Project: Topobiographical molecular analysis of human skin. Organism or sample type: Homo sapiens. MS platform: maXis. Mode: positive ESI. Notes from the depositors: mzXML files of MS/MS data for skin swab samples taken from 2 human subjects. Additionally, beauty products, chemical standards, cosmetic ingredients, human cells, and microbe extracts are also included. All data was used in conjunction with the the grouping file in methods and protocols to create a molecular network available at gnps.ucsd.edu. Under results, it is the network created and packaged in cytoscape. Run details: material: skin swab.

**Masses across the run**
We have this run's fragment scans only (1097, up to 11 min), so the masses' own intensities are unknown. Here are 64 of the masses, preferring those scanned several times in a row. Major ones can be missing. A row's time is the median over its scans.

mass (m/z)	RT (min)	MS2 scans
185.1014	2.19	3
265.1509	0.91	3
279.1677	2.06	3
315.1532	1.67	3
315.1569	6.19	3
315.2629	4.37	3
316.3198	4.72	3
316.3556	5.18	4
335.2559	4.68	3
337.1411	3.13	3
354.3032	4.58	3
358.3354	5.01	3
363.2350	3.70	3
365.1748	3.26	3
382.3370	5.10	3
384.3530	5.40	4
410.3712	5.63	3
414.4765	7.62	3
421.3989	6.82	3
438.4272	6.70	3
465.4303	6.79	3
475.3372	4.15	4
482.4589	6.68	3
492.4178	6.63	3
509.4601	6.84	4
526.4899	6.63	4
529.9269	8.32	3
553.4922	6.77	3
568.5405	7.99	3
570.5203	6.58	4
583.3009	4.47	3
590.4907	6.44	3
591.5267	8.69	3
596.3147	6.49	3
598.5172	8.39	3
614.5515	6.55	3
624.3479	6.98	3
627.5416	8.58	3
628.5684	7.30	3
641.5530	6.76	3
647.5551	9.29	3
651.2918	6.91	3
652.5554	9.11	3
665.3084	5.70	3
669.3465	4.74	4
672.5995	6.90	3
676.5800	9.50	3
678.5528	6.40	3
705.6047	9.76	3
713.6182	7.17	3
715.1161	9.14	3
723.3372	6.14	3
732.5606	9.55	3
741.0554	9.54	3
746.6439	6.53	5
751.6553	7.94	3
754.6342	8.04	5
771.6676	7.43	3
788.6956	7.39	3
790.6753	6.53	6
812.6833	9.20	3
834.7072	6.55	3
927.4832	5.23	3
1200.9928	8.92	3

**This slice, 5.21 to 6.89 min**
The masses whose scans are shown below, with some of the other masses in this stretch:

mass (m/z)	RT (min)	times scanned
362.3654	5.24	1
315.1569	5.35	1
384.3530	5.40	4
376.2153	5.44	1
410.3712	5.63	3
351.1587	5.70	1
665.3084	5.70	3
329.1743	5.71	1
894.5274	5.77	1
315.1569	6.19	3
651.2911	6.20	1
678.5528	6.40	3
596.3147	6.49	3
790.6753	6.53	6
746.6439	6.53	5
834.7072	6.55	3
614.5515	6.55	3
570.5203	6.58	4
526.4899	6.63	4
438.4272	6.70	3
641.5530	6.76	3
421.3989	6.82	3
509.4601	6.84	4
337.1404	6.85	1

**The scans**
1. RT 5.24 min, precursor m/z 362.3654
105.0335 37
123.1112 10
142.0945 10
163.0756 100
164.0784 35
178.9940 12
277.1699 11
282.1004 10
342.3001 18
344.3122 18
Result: Ion formula probably C21H48NO3+. This ion alone may not settle the call.

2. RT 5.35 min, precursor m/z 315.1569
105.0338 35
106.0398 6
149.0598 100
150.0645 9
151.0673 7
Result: Ion formula probably C17H24NaO4+.
Structure candidates for C17H24O4 [M+Na]+, most likely first: 2-octanoyloxyethyl benzoate, CCCCCCCC(=O)OCCOC(=O)c1ccccc1: 0.19 | 2-(2-ethylhexanoyloxy)ethyl benzoate, CCCCC(CC)C(=O)OCCOC(=O)c1ccccc1: 0.05 | not listed: 0.76
Peak formulas, by exact mass: 105.0338 = C7H5O+ | 149.0598 = C9H9O2+

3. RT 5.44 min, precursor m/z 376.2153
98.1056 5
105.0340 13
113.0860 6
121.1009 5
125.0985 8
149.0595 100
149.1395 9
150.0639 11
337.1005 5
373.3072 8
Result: Ion formula probably C21H30NO5+. This scan alone may not settle the call.
Peak formulas, by exact mass: 105.0340 = C7H5O+ | 121.1009 = C9H13+ | 149.0595 = C9H9O2+

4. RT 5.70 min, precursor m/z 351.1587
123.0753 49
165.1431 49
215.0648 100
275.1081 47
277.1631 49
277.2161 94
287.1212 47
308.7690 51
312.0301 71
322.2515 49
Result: Ion formula probably C20H24NaO4+. This ion alone may not settle the call.

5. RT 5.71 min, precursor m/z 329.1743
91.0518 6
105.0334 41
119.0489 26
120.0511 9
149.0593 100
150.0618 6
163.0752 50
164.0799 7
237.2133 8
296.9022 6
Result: Ion formula probably C20H25O4+. This scan alone may not settle the call.
Peak formulas, by exact mass: 91.0518 = C7H7+ | 105.0334 = C7H5O+ | 119.0489 = C8H7O+ | 149.0593 = C9H9O2+ | 163.0752 = C10H11O2+

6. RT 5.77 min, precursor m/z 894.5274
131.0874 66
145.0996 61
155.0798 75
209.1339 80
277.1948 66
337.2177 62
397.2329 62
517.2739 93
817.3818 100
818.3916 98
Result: Ion formula probably C47H76NO15+.
Structure candidates for C47H75NO15 [M+H]+, most likely first: CC1C=CC=CC=CC=CC=CC=CC=CC(OC2OC(C)C(O)C(N)C2O)CC2OC(O)(CC(O)C(O)CCC(O)CC(O)CC(O)CC(=O)OC(C)C(C)C1O)CC(O)C2C: 0.38 | not listed: 0.62
Peak formulas, by exact mass: 145.0996 = C11H13+ | 277.1948 = C21H25+ | 397.2329 = C25H33O4+ | 517.2739 = C29H41O8+

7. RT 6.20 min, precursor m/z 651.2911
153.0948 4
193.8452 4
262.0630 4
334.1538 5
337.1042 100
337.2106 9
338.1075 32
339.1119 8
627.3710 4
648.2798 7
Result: Ion formula probably C38H44NaO8+. This ion alone may not settle the call.

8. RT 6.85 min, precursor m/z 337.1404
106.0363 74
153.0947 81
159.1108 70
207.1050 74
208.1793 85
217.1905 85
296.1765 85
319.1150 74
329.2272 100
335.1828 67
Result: Ion formula probably C19H22NaO4+. This ion alone may not settle the call.

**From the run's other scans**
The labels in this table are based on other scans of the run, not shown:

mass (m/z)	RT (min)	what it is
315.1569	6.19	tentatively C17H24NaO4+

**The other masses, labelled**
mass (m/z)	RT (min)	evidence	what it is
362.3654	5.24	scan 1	tentatively C21H48NO3+
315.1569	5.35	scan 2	tentatively C17H24NaO4+
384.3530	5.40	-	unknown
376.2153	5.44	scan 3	tentatively C21H30NO5+
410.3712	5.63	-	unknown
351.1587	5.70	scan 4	tentatively C20H24NaO4+
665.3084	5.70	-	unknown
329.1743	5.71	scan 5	tentatively C20H25O4+
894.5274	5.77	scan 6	tentatively C47H76NO15+
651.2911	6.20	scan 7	tentatively C38H44NaO8+
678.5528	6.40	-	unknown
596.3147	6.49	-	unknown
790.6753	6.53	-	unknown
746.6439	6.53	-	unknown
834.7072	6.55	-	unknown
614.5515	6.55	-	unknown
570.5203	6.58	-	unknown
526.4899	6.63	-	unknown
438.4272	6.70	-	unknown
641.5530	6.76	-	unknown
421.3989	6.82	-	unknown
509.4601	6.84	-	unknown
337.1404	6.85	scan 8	tentatively C19H22NaO4+